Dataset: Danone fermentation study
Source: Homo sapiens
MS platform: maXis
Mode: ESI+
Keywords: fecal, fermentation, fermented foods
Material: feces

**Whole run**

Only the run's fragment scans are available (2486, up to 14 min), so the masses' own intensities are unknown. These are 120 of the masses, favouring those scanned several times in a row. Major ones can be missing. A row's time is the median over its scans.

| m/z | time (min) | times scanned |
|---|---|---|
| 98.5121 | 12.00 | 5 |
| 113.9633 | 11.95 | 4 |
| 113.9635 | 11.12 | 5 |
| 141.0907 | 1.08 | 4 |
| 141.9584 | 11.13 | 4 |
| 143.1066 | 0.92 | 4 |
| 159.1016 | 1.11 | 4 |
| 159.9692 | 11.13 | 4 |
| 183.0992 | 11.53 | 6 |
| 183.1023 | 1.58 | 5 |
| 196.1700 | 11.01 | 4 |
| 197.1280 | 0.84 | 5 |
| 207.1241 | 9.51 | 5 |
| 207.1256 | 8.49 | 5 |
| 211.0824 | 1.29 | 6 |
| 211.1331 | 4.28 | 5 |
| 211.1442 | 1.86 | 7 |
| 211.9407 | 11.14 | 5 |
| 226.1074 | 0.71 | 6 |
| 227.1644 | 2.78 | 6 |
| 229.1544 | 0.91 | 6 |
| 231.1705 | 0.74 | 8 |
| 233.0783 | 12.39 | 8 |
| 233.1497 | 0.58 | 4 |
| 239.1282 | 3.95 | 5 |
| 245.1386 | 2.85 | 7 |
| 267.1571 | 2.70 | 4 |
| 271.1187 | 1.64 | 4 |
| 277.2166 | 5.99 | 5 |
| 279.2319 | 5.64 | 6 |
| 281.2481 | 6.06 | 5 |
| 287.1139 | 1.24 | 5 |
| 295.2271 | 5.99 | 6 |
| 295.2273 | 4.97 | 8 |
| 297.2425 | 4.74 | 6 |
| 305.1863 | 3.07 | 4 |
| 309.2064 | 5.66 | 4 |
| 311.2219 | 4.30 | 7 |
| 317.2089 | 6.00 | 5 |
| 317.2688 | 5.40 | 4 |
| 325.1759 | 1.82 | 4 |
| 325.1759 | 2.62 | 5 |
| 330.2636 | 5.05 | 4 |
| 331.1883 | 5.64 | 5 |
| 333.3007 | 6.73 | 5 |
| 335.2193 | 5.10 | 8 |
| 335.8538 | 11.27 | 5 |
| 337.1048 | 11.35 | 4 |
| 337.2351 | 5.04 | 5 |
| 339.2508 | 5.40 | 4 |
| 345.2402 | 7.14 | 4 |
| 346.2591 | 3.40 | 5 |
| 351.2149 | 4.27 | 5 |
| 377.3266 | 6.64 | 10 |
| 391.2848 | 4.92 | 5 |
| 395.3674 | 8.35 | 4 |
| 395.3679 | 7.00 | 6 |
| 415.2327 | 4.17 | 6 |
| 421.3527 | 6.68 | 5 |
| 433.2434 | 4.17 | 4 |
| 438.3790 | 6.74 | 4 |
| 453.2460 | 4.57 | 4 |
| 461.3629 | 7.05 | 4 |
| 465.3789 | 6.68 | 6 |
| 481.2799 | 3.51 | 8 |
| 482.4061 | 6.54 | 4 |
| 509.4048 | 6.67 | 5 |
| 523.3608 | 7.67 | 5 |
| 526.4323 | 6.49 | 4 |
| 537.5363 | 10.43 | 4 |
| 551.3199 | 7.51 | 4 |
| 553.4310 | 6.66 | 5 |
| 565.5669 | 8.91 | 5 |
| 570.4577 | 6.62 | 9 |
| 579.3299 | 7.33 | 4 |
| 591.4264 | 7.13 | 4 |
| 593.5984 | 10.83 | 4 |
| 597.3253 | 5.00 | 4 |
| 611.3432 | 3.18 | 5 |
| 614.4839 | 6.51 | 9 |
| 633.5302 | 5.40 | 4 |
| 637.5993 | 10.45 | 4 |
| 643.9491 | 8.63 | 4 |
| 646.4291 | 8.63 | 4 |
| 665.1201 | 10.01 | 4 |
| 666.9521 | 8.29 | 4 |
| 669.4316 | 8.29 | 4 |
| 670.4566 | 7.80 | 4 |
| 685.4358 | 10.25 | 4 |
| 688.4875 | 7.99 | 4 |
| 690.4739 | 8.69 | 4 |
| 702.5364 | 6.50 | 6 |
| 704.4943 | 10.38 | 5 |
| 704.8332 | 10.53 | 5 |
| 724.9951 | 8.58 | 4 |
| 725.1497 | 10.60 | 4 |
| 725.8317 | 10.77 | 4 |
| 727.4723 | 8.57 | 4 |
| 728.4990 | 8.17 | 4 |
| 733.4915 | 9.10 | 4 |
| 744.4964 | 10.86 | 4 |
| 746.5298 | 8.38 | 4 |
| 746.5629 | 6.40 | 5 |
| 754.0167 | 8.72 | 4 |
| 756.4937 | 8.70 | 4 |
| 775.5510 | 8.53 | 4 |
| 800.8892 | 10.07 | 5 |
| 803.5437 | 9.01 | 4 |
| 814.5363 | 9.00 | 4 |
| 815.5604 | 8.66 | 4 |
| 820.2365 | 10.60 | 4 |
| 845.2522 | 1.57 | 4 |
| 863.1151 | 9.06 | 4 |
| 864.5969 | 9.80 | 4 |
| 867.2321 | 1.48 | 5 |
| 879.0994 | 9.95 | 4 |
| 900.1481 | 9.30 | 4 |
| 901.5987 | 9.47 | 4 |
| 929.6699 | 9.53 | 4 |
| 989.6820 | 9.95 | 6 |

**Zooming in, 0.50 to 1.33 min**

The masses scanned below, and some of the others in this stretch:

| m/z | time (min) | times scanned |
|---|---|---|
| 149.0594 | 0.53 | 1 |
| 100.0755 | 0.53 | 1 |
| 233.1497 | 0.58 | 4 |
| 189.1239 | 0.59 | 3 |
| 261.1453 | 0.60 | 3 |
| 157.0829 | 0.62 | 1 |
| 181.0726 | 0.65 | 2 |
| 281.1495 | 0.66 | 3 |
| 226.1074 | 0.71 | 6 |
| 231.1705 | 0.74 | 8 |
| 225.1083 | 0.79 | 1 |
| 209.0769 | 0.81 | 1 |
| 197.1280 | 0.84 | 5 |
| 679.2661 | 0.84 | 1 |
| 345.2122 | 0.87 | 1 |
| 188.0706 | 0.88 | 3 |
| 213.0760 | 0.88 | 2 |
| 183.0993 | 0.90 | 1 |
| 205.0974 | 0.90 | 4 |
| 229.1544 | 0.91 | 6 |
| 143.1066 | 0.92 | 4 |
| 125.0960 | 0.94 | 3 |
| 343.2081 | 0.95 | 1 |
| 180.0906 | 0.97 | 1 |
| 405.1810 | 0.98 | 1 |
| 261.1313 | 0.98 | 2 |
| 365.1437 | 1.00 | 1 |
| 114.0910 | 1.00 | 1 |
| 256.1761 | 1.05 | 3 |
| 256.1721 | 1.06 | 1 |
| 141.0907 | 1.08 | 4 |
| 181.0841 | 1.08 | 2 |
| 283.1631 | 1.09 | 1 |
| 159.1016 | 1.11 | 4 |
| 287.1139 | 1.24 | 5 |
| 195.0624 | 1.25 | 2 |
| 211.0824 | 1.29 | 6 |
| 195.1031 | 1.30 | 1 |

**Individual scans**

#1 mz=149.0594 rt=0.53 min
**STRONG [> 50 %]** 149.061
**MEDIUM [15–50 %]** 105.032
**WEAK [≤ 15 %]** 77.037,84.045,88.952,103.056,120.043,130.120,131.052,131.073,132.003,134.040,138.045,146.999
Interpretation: Likely formula C9H8O2 ([M+H]+, ion C9H9O2+). (p = 0.93).
Chance of each structure for C9H8O2 [M+H]+:
  Cinnamic acid, O=C(O)C=Cc1ccccc1 10%
  3-Isochromanone, O=C1Cc2ccccc2CO1 3%
  other 87%
Peak formulas, by exact mass:
  149.061: C9H9O2+ (precursor)
  105.032: C7H5O+ (C2H4O lost)

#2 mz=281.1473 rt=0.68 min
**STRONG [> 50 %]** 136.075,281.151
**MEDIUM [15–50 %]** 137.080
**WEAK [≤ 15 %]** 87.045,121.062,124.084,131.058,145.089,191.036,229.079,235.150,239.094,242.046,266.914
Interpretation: No confident formula. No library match.

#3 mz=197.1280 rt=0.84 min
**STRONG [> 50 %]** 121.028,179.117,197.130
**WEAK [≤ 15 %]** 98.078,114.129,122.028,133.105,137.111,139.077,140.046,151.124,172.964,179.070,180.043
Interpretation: Mass differences fit H2O to 179.117. No confident formula. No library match.

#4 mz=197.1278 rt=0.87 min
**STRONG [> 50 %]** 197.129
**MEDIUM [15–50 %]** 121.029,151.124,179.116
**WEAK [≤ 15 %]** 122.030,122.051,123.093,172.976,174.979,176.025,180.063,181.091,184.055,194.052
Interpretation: Tentative composition C10H17N2O2+. This scan alone may not settle the call.

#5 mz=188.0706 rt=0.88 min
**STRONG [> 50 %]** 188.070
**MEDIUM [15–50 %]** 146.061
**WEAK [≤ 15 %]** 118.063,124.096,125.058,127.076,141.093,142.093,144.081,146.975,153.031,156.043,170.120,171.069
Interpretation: Ion formula C11H10NO2+; adduct and structure open.

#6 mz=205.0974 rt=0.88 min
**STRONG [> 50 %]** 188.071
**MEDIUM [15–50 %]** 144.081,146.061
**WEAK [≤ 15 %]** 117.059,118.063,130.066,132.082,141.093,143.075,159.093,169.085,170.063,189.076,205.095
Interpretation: Likely Tryptophan, NC(Cc1c[nH]c2ccccc12)C(=O)O (C11H12N2O2, [M+H]+). (p = 0.87). Likely class: Indoles and derivatives. This scan alone may not settle the call.
Chance of each structure for C11H12N2O2 [M+H]+:
  Tryptophan, NC(Cc1c[nH]c2ccccc12)C(=O)O 87%
  other 13%
Peak formulas, by exact mass:
  205.095: C11H13N2O2+ (precursor)
  188.071: C11H10NO2+ (NH3 lost)
  146.061: C9H8NO+ (C2H5NO lost)
  144.081: C10H10N+ (CH3NO2 lost)

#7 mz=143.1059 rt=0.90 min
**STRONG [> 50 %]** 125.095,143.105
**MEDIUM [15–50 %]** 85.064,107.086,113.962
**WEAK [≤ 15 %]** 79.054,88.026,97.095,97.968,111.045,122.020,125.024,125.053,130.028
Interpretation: Likely formula C8H14O2 ([M+H]+, ion C8H15O2+). This scan alone may not settle the call. (p = 0.85).
Chance of each structure for C8H14O2 [M+H]+:
  CCCC1CCCC(=O)O1 29%
  gamma-Octanolactone, CCCCC1CCC(=O)O1 10%
  6-Methylheptan-2,4-dione, CC(=O)CC(=O)CC(C)C 9%
  other 52%
Peak formulas, by exact mass:
  143.105: C8H15O2+ (precursor)
  125.095: C8H13O+ (H2O lost)
  107.086: C8H11+ (2 H2O lost)
  85.064: C5H9O+ (C3H6O lost)
  79.054: C6H7+

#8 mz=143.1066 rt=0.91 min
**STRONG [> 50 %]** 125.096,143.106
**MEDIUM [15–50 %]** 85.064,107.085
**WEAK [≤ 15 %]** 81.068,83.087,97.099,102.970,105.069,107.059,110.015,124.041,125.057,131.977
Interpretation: Likely formula C8H14O2 ([M+H]+, ion C8H15O2+). This scan alone may not settle the call. (p = 0.92).
Chance of each structure for C8H14O2 [M+H]+:
  gamma-Octanolactone, CCCCC1CCC(=O)O1 9%
  3,6-Octanedione, CCC(=O)CCC(=O)CC 4%
  6-methylheptane-2,5-dione, CC(=O)CCC(=O)C(C)C 3%
  3-methylheptane-2,6-dione, CC(=O)CCC(C)C(C)=O 3%
  2,5-Octanedione, CCCC(=O)CCC(C)=O 3%
  other 78%
Peak formulas, by exact mass:
  143.106: C8H15O2+ (precursor)
  125.096: C8H13O+ (H2O lost)
  107.085: C8H11+ (2 H2O lost)
  85.064: C5H9O+ (C3H6O lost)

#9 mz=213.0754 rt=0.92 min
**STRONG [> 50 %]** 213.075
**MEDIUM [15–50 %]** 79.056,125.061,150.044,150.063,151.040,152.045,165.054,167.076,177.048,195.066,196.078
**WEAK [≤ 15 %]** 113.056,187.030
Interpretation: Tentative composition C10H13O5+.

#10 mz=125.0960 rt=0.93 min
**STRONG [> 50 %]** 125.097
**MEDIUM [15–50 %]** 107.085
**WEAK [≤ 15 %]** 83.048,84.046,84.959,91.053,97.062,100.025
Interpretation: Elutes with scan 7, and the two masses fit one molecule, C8H14O2, as [M+H]+ there and [M+H-H2O]+ here. So this ion is probably C8H13O+.
Peak formulas, by exact mass:
  125.097: C8H13O+ (precursor)
  107.085: C8H11+ (H2O lost)
  91.053: C7H7+
  83.048: C5H7O+ (C3H6 lost)

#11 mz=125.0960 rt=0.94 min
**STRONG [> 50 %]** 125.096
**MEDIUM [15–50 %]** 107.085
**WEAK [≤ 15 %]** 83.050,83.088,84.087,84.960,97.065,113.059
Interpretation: Appears at about the same time as scan 7, and the two masses fit one molecule, C8H14O2, as [M+H]+ there and [M+H-H2O]+ here. The ion is then C8H13O+.
Chance of each structure for C8H12O [M+H]+:
  3,6-dimethylcyclohex-3-en-1-one, CC1=CCC(C)C(=O)C1 9%
  6-Methyl-3,5-heptadien-2-one, CC(=O)C=CC=C(C)C 9%
  4,6-dimethylcyclohex-3-en-1-one, CC1=CCC(=O)C(C)C1 5%
  3,5,5-trimethyl-2-cyclopenten-1-one, CC1=CC(=O)C(C)(C)C1 3%
  other 74%
Peak formulas, by exact mass:
  125.096: C8H13O+ (precursor)
  107.085: C8H11+ (H2O lost)
  97.065: C6H9O+ (C2H4 lost)
  83.050: C5H7O+ (C3H6 lost)

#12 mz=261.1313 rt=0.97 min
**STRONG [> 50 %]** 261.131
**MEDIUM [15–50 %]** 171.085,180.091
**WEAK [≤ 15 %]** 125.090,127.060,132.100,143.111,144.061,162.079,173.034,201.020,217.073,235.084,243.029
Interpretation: Tentative composition C10H22NaO6+. Another ion of the same compound would help confirm this.

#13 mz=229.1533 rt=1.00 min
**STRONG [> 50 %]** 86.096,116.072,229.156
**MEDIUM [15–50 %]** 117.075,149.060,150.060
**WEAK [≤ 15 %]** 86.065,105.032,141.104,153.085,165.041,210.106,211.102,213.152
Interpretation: Ion formula C11H21N2O3+; adduct and structure open. This scan alone may not settle the call.

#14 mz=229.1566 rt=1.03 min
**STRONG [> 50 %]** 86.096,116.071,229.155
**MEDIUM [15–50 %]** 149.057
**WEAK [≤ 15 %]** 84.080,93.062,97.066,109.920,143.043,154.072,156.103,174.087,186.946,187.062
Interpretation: Low-mass fragments fit 156.103 C8H14NO2+, 116.071 C5H10NO2+. No confident formula. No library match.

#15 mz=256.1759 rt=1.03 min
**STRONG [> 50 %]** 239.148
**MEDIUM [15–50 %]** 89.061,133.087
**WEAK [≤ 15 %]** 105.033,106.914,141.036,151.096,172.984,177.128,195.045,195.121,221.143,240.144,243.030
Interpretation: Mass differences fit NH3 to 239.148. No confident formula. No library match.

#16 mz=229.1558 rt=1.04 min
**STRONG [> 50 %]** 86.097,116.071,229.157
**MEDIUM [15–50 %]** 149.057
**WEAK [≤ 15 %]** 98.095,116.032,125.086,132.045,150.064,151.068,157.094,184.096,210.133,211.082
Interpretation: Low-mass fragments fit 116.071 C5H10NO2+, 86.097 C5H12N+. Ranked ion formulas (unconfirmed): C11H21N2O3+, score 0.09. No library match.

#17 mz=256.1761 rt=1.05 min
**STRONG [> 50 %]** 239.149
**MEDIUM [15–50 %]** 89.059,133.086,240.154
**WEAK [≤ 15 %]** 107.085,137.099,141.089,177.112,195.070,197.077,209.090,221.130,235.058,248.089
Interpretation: Tentative composition C10H26NO6+. Another ion of the same compound would help confirm this. (p = 0.72).
Peak formulas, by exact mass:
  239.149: C10H23O6+ (NH3 lost)
  177.112: C8H17O4+
  133.086: C6H13O3+
  107.085: C8H11+
  89.059: C4H9O2+

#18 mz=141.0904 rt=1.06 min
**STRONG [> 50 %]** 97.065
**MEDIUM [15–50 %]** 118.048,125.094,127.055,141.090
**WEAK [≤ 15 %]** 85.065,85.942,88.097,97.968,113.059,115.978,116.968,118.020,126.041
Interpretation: Ion formula C8H13O2+; adduct and structure open. This scan alone may not settle the call. (p = 0.97).
Peak formulas, by exact mass:
  141.090: C8H13O2+ (precursor)
  113.059: C6H9O2+ (C2H4 lost)
  97.065: C6H9O+ (C2H4O lost)
  85.065: C5H9O+ (C3H4O lost)

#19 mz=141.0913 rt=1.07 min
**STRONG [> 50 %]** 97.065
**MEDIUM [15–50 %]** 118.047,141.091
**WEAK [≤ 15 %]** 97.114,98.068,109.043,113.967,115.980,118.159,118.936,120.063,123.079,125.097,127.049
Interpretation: Ion formula C8H13O2+; adduct and structure open. This scan alone may not settle the call. (p = 0.97).
Peak formulas, by exact mass:
  141.091: C8H13O2+ (precursor)
  97.065: C6H9O+ (C2H4O lost)

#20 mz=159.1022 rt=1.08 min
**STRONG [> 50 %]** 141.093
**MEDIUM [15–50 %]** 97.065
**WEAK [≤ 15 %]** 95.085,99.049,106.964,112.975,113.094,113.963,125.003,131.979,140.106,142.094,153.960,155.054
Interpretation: Ion formula C8H15O3+; adduct and structure open. This scan alone may not settle the call.

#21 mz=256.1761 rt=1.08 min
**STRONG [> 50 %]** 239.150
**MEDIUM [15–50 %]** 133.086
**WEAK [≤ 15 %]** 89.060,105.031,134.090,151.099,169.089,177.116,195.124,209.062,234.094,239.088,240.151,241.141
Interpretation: Tentative composition C10H26NO6+. Another ion of the same compound would help confirm this. (p = 0.76).
Peak formulas, by exact mass:
  239.150: C10H23O6+ (NH3 lost)
  133.086: C6H13O3+
  89.060: C4H9O2+

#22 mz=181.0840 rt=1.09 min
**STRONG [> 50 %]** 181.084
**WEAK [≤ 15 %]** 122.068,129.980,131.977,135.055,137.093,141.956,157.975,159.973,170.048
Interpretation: Reads as inorganic or metal-containing ion. This scan alone may not settle the call. (p = 0.77)

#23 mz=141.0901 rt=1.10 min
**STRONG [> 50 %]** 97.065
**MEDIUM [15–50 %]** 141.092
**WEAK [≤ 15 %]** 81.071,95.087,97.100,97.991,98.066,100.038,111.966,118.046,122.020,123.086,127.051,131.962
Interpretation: Ion formula C8H13O2+; adduct and structure open. This scan alone may not settle the call. (p = 0.95).
Peak formulas, by exact mass:
  141.092: C8H13O2+ (precursor)
  97.065: C6H9O+ (C2H4O lost)

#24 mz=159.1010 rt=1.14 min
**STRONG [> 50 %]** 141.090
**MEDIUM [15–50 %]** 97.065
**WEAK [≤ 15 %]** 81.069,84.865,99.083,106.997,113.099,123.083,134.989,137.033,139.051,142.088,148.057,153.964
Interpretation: Likely formula C8H14O3 ([M+H]+, ion C8H15O3+). This scan alone may not settle the call. (p = 0.81).
Peak formulas, by exact mass:
  141.090: C8H13O2+ (H2O lost)
  97.065: C6H9O+ (C2H6O2 lost)
  81.069: C6H9+ (C2H6O3 lost)

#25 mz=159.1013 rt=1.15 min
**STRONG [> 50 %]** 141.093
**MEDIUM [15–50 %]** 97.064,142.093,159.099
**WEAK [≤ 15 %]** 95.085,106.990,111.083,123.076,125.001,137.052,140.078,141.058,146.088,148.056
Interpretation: Ion formula C8H15O3+; adduct and structure open. This scan alone may not settle the call.

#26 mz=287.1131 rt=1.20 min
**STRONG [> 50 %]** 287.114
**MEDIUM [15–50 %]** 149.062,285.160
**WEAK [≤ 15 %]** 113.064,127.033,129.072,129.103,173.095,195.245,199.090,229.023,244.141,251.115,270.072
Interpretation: Tentative composition C14H15N4O3+. This spectrum alone may not be enough to confirm it.

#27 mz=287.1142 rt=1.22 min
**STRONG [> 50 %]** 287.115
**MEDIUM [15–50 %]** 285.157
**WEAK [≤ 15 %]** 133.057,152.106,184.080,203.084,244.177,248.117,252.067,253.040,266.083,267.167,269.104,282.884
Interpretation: Mass differences fit H2O to 269.104. No confident formula. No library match.

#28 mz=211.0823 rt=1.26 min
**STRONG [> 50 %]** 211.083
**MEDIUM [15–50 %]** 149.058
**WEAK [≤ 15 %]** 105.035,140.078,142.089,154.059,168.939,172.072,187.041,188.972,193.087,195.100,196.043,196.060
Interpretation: Tentative composition C8H11N4O3+. This spectrum alone may not be enough to confirm it.

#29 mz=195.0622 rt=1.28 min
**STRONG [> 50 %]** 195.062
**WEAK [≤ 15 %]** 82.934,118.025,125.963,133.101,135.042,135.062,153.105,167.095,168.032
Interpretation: Tentative composition C8H12NaO4+. This scan alone may not settle the call.

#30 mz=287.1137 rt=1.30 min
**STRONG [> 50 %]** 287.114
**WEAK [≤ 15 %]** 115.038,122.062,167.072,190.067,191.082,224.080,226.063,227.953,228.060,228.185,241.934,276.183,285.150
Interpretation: Low-mass fragments fit 115.038 C5H7O3+. No confident formula. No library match.

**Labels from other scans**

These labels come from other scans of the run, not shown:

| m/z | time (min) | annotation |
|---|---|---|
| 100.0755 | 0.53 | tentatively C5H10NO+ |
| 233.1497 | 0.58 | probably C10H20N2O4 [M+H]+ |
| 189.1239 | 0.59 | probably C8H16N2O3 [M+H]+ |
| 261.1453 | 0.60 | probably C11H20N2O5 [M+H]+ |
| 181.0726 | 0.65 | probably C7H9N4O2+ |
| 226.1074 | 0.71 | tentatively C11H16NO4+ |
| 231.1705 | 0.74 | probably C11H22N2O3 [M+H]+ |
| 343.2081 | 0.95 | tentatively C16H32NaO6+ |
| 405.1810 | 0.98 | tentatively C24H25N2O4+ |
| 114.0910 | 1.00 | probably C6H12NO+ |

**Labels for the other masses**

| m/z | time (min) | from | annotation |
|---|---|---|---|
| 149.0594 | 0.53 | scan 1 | probably C9H8O2 [M+H]+ |
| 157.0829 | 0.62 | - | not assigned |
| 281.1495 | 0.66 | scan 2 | not assigned |
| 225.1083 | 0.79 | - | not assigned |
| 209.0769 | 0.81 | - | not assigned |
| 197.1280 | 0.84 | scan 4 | tentatively C10H17N2O2+ |
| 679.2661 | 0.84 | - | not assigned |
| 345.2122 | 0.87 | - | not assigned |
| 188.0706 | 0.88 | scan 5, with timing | probably [M+H-NH3]+ of the molecule that gives 205.0974 (likely Tryptophan) |
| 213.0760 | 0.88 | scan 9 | tentatively C10H13O5+ |
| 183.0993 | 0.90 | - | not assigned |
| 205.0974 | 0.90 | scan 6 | likely Tryptophan, C11H12N2O2 [M+H]+ |
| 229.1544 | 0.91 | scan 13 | probably C11H21N2O3+ |
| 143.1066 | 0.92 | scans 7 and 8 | probably C8H14O2 [M+H]+ |
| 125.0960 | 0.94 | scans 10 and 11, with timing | probably [M+H-H2O]+ of the molecule that gives 143.1066 (C8H14O2) |
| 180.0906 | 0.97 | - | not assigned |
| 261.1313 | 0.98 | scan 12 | tentatively C10H22NaO6+ |
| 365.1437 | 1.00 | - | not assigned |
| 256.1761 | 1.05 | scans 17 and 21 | tentatively C10H26NO6+ |
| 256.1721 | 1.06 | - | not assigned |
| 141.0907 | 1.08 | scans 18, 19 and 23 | probably C8H13O2+ |
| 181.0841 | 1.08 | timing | probably [M+Na]+ of the molecule that gives 159.1016 (C8H14O3) |
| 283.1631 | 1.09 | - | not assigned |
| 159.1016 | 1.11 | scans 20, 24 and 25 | probably C8H14O3 [M+H]+ |
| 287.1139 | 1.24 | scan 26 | tentatively C14H15N4O3+ |
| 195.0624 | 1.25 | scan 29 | tentatively C8H12NaO4+ |
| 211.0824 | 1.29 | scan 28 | tentatively C8H11N4O3+ |
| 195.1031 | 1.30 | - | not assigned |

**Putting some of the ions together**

- At 0.90 min, 2 masses probably come from one molecule, likely Tryptophan (C11H12N2O2): 205.0974 [M+H]+ and 188.0706 [M+H-NH3]+.
- At 0.92 min, 2 masses probably come from one molecule, C8H14O2: 143.1066 [M+H]+ and 125.0960 [M+H-H2O]+.
- At 1.11 min, 2 masses probably come from one molecule, C8H14O3: 159.1016 [M+H]+ and 181.0841 [M+Na]+.